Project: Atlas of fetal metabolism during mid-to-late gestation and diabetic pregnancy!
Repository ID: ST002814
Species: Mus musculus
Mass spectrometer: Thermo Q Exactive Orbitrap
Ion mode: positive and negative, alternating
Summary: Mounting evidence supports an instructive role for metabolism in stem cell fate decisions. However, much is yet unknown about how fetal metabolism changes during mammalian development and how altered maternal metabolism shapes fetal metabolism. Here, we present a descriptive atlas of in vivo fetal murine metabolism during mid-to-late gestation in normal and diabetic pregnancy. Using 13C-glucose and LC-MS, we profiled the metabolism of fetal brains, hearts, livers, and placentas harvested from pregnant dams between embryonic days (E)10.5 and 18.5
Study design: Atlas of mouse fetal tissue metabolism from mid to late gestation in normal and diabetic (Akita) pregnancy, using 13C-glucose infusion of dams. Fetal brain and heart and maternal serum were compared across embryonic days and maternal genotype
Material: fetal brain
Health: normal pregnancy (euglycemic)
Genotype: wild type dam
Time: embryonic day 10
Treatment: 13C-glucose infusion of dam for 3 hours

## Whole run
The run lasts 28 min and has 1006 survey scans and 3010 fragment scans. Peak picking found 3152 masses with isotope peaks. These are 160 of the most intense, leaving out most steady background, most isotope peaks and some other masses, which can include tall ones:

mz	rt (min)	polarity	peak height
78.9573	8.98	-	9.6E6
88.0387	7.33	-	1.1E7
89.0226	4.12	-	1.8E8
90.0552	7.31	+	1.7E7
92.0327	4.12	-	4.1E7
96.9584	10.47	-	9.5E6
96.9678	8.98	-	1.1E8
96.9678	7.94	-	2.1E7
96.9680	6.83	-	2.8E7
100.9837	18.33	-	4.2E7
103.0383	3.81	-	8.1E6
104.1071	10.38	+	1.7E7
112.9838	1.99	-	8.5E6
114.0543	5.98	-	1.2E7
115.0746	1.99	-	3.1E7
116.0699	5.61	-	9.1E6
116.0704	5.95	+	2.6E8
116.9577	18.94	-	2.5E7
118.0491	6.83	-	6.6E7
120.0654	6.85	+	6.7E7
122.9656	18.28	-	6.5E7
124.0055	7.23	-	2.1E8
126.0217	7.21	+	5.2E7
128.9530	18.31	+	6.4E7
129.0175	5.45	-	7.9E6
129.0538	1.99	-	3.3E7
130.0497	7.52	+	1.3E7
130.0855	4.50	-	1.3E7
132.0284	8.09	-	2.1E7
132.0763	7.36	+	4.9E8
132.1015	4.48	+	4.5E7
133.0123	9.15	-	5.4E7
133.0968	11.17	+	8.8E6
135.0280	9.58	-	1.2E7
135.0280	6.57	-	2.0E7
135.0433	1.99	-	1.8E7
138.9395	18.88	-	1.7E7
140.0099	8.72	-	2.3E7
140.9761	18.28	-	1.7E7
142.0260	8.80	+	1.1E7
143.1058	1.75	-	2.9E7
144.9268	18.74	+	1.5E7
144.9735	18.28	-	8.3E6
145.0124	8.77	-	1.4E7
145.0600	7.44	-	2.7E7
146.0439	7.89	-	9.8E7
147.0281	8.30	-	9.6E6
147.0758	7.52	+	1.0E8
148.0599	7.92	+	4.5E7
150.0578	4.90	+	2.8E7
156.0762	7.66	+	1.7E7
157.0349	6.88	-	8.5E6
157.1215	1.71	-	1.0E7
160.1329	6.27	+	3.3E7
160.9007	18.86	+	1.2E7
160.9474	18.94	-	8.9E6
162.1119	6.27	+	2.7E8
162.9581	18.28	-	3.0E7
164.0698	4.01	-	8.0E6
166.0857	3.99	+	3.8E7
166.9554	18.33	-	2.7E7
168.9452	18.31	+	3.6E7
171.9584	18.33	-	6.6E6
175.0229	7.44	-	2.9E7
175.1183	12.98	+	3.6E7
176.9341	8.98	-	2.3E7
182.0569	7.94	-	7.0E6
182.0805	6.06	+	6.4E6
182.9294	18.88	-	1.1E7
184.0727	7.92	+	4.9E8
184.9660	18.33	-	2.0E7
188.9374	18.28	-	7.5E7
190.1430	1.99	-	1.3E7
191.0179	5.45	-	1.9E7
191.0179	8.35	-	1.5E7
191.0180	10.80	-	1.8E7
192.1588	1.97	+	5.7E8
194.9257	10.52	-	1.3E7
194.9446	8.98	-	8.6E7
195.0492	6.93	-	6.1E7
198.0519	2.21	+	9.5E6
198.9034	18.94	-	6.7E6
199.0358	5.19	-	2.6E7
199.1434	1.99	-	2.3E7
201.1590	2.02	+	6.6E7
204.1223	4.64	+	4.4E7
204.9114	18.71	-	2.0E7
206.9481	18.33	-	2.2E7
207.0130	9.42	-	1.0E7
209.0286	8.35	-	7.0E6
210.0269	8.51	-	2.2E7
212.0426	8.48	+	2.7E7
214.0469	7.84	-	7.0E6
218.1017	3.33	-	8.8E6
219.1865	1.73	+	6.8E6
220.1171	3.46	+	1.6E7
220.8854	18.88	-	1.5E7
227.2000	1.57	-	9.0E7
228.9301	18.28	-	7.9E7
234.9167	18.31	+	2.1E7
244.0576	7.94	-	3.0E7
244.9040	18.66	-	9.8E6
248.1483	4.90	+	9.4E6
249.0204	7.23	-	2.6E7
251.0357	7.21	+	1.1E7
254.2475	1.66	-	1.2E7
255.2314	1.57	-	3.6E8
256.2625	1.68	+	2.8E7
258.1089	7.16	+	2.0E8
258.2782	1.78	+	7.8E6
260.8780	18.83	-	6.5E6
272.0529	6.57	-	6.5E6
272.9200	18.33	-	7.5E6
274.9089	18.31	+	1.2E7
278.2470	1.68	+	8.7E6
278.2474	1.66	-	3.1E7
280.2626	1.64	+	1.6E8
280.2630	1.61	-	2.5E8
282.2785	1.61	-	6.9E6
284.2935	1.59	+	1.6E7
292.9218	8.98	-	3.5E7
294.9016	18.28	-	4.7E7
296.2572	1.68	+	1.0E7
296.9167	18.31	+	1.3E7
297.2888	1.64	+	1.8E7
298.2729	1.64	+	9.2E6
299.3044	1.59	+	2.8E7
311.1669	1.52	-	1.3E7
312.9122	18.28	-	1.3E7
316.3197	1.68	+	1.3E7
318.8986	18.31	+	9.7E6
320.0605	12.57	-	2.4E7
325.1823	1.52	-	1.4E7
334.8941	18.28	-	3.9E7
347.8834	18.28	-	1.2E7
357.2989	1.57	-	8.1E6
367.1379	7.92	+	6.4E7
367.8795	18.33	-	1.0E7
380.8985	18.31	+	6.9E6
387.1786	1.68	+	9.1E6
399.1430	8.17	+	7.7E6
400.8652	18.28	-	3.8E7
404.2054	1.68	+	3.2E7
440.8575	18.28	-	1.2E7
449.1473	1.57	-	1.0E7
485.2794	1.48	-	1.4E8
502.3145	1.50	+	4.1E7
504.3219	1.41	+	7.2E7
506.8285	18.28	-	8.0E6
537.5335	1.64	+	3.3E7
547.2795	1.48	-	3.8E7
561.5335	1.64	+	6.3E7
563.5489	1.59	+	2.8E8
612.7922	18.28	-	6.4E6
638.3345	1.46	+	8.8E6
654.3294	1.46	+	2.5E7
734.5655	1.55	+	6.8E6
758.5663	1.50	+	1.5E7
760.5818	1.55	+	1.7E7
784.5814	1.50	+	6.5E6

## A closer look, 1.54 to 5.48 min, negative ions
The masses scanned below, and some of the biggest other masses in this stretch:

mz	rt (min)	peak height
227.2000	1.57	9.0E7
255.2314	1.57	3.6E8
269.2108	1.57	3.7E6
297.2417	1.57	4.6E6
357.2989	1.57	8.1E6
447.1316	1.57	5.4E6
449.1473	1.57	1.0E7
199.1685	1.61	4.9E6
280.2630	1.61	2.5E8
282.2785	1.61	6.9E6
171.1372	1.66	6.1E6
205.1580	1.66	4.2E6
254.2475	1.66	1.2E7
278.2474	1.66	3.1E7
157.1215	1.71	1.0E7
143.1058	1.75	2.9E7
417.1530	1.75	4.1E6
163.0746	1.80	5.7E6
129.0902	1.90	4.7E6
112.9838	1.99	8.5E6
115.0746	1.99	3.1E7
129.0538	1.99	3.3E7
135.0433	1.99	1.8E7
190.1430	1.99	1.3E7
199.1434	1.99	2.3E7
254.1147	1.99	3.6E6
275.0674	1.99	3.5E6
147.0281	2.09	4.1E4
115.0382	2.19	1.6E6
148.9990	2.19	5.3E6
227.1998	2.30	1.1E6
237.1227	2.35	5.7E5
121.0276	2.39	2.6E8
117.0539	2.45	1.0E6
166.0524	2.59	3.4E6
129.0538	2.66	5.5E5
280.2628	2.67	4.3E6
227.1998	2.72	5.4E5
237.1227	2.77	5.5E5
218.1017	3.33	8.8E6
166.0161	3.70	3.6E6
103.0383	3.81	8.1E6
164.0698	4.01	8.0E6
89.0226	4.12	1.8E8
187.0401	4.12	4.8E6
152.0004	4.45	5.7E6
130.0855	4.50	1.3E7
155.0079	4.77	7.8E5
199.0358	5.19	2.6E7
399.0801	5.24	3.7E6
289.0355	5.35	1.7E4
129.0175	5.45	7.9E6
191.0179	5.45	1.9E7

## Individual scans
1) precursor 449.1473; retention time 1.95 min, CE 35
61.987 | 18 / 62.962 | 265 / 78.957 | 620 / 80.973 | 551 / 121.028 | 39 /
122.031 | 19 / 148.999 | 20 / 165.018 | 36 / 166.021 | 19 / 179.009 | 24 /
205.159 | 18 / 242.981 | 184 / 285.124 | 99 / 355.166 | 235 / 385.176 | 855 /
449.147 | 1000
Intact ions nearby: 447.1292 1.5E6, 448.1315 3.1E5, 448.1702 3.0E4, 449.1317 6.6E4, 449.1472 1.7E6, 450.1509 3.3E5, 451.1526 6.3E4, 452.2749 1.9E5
Ion C19H31O8P2-, likely [M-H]- of C19H32O8P2; structure open.

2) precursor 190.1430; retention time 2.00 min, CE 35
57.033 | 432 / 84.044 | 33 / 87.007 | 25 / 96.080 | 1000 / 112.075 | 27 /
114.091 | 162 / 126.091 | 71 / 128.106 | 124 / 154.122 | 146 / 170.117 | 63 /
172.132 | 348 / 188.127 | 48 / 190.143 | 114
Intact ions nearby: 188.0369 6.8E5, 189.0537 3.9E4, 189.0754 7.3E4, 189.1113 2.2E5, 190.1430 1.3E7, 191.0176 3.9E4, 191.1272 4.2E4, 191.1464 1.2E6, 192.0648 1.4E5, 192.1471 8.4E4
Mass differences fit H2O to 172.132, 2 H2O to 154.122. Ion formula C9H20NO3-; adduct and structure open.

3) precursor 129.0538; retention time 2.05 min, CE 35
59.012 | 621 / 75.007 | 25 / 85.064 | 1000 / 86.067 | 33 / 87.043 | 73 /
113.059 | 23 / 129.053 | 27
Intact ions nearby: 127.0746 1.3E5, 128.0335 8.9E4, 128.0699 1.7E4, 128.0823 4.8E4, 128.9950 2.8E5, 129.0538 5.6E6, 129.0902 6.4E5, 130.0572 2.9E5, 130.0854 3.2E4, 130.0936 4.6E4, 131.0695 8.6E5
Mass differences fit CO2 to 85.064. Ion C6H9O3-, likely [M-H]- of C6H10O3; structure open.

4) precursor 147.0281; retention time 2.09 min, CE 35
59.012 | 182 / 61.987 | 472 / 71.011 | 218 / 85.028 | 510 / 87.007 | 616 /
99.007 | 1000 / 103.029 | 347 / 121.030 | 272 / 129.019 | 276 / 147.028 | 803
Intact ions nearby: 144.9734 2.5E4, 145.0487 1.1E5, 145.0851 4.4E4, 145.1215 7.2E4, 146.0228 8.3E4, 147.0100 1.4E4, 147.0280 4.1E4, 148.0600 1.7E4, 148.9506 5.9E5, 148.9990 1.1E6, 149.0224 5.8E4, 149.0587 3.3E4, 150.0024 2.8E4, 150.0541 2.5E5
Mass differences fit H2O to 129.019, C2H4O2 to 87.007. Formula: undetermined. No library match.

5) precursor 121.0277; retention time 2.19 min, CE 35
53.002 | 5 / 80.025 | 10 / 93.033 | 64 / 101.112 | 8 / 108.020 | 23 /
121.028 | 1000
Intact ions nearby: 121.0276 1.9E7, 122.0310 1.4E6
Mass differences fit CO to 93.033. Small ions: 108.020 C4H2N3O-. Formula: undetermined. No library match.

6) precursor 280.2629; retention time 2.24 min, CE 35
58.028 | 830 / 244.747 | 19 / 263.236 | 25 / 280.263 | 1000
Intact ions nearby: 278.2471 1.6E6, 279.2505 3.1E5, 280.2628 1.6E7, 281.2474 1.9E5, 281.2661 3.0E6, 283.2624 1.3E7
Ion formula probably C18H34NO-.

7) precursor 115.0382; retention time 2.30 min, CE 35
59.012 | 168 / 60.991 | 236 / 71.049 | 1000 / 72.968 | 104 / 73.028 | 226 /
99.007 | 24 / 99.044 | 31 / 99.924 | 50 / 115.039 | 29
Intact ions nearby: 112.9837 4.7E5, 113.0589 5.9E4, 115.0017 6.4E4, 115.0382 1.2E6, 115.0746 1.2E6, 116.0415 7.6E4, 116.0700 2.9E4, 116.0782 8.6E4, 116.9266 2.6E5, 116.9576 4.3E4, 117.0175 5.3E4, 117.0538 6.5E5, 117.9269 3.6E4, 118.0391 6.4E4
Mass differences fit CO2 to 71.049. Formula: undetermined. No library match. The spectrum may be mixed.

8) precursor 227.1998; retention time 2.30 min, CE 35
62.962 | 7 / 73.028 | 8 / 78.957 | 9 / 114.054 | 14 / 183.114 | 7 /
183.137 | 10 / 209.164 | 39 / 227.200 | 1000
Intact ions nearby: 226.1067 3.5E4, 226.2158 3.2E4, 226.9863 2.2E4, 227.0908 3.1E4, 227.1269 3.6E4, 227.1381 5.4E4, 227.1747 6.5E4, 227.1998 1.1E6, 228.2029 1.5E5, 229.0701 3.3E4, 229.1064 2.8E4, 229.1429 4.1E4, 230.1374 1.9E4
Ion formula probably C14H27O2-. This scan alone may not settle the call.

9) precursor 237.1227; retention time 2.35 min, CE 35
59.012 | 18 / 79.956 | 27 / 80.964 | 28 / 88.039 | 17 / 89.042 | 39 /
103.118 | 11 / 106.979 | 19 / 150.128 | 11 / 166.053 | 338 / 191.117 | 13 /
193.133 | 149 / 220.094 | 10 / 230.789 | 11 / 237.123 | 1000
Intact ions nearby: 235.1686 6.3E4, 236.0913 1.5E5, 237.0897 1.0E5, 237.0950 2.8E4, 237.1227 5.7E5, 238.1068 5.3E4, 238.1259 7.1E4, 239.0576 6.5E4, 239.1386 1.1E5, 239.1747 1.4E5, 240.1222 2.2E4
Mass differences fit CO2 to 193.133. Ion formula probably C12H17N2O3-. This scan alone may not settle the call.

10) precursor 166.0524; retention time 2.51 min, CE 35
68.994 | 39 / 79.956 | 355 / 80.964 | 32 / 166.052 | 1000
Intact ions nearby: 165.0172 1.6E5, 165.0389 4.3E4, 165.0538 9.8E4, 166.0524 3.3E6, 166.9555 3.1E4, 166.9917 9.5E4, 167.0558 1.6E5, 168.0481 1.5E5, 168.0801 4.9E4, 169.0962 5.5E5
Likely inorganic or metal-containing ion. This scan alone may not settle the call. Confidence 0.77.

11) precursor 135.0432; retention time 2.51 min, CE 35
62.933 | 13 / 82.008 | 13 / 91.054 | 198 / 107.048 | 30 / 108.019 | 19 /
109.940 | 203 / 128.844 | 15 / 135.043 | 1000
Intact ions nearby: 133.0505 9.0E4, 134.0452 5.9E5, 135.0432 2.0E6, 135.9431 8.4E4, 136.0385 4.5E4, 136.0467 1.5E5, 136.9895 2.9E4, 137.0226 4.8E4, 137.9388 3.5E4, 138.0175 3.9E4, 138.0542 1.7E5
Mass differences fit CO to 107.048, CO2 to 91.054. Small ions: 108.019 C4H2N3O-. Formula: undetermined. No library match.

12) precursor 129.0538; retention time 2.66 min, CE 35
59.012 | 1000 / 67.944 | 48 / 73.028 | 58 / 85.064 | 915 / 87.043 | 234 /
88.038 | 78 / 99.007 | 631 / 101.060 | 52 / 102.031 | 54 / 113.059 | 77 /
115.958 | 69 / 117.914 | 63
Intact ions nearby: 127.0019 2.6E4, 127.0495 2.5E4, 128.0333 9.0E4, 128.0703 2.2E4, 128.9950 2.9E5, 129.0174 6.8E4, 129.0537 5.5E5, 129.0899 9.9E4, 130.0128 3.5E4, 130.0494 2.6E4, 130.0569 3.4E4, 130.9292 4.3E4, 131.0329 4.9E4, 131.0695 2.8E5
Mass differences fit C2H2O to 87.043, CO2 to 85.064. Formula: undetermined. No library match.

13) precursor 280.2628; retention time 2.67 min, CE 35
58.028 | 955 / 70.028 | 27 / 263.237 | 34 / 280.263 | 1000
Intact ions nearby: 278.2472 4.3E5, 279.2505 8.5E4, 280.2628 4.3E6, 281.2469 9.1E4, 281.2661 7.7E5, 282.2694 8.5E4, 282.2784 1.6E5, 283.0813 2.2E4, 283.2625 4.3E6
Ion formula C18H34NO-; adduct and structure open.

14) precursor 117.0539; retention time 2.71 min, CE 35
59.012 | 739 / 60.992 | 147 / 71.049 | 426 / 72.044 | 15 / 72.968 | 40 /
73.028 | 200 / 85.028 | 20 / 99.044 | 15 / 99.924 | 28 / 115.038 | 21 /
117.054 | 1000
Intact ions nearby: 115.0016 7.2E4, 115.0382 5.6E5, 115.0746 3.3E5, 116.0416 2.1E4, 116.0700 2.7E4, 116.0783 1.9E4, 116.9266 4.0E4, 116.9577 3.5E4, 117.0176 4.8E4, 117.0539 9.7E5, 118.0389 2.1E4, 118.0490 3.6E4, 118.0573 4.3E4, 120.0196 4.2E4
Mass differences fit CH2O2 to 71.049, C4H8 to 60.992. Formula: undetermined. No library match.

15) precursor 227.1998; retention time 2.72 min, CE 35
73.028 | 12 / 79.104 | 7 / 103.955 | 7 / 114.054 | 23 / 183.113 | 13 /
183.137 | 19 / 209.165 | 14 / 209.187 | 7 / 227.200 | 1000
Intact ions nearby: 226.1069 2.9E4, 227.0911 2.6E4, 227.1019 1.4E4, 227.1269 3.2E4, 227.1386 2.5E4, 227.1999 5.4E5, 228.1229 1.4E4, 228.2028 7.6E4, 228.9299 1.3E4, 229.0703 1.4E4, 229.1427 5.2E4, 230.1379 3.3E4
Ion formula probably C14H27O2-. This scan alone may not settle the call.

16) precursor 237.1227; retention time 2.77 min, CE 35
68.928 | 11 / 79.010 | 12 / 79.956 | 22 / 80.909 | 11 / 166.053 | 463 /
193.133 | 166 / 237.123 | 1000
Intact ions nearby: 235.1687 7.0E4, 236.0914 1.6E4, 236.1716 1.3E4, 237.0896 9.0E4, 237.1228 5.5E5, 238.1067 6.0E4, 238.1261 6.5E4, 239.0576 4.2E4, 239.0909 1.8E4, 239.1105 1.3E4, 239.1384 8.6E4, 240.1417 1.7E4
Mass differences fit CO2 to 193.133. Ion formula probably C12H17N2O3-. This scan alone may not settle the call.

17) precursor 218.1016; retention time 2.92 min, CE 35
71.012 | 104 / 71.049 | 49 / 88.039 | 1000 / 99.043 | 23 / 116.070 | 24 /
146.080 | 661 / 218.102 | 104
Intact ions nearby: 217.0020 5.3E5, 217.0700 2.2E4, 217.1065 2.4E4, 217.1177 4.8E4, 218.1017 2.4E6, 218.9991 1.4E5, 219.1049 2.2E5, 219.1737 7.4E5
Best structure, with high confidence: pantothenic acid, CC(C)(CO)C(O)C(=O)NCCC(=O)O (C9H17NO5, [M-H]-).

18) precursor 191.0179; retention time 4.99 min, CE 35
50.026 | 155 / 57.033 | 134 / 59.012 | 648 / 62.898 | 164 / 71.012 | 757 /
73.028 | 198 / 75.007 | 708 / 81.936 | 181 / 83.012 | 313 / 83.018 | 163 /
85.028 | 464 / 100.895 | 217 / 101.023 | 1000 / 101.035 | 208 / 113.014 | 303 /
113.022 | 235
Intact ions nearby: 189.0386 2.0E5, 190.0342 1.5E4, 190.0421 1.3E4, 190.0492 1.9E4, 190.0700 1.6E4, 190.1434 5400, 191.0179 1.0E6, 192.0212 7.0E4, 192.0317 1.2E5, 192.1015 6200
Ion formula C6H7O7-; adduct and structure open. This scan alone may not settle the call. Much of the strong signal is not assigned to this ion.

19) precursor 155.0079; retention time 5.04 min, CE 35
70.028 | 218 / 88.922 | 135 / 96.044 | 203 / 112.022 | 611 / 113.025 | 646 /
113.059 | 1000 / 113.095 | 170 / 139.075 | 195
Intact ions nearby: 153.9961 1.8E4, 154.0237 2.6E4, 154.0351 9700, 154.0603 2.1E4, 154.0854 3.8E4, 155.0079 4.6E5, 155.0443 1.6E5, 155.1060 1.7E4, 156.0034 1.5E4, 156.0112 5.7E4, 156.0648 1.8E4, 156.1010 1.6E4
Ion formula probably C5H3N2O4-. This scan alone may not settle the call. Much of the strong signal is not assigned to this ion.

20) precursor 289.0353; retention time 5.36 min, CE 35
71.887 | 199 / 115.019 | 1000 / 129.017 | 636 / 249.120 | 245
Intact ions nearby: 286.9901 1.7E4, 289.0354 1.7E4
Ion formula probably C14H9O7-. Much of the strong signal is not assigned to this ion.

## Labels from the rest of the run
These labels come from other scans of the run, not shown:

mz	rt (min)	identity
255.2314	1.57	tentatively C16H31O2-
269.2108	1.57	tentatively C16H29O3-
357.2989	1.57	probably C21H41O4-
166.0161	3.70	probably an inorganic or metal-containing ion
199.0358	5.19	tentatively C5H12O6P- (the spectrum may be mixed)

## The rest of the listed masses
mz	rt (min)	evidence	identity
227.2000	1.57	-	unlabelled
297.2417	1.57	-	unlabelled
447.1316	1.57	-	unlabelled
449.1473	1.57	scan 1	probably C19H32O8P2 [M-H]-
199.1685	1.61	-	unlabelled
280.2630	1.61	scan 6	tentatively C18H34NO-
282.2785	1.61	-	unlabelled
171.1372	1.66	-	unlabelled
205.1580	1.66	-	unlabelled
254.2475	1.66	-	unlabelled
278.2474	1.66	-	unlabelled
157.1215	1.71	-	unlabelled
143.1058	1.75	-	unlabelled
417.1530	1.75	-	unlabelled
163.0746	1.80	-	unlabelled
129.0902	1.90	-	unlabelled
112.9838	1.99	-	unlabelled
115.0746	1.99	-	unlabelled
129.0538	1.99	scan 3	probably C6H10O3 [M-H]-
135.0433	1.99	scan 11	unlabelled
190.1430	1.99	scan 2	probably C9H20NO3-
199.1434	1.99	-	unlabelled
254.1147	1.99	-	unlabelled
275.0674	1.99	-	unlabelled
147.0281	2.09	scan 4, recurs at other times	unlabelled (perhaps background, or a peak's tail)
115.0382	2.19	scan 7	unlabelled
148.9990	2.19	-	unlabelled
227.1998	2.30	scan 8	tentatively C14H27O2-
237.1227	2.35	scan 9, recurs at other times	tentatively C12H17N2O3- (perhaps background, or a peak's tail)
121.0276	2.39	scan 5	unlabelled
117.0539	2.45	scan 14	unlabelled
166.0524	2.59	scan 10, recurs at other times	probably an inorganic or metal-containing ion (perhaps background, or a peak's tail)
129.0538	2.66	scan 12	unlabelled
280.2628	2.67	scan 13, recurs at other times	probably C18H34NO- (perhaps background, or a peak's tail)
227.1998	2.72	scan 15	tentatively C14H27O2-
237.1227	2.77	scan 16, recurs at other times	tentatively C12H17N2O3- (perhaps background, or a peak's tail)
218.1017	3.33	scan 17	likely pantothenic acid, C9H17NO5 [M-H]-
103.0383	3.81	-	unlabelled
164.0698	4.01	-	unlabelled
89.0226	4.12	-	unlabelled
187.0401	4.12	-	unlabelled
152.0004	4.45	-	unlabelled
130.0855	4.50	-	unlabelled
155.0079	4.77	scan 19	tentatively C5H3N2O4- (the spectrum may be mixed)
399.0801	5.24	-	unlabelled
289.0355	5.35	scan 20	tentatively C14H9O7- (the spectrum may be mixed)
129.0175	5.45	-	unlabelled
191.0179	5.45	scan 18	probably C6H7O7- (the spectrum may be mixed)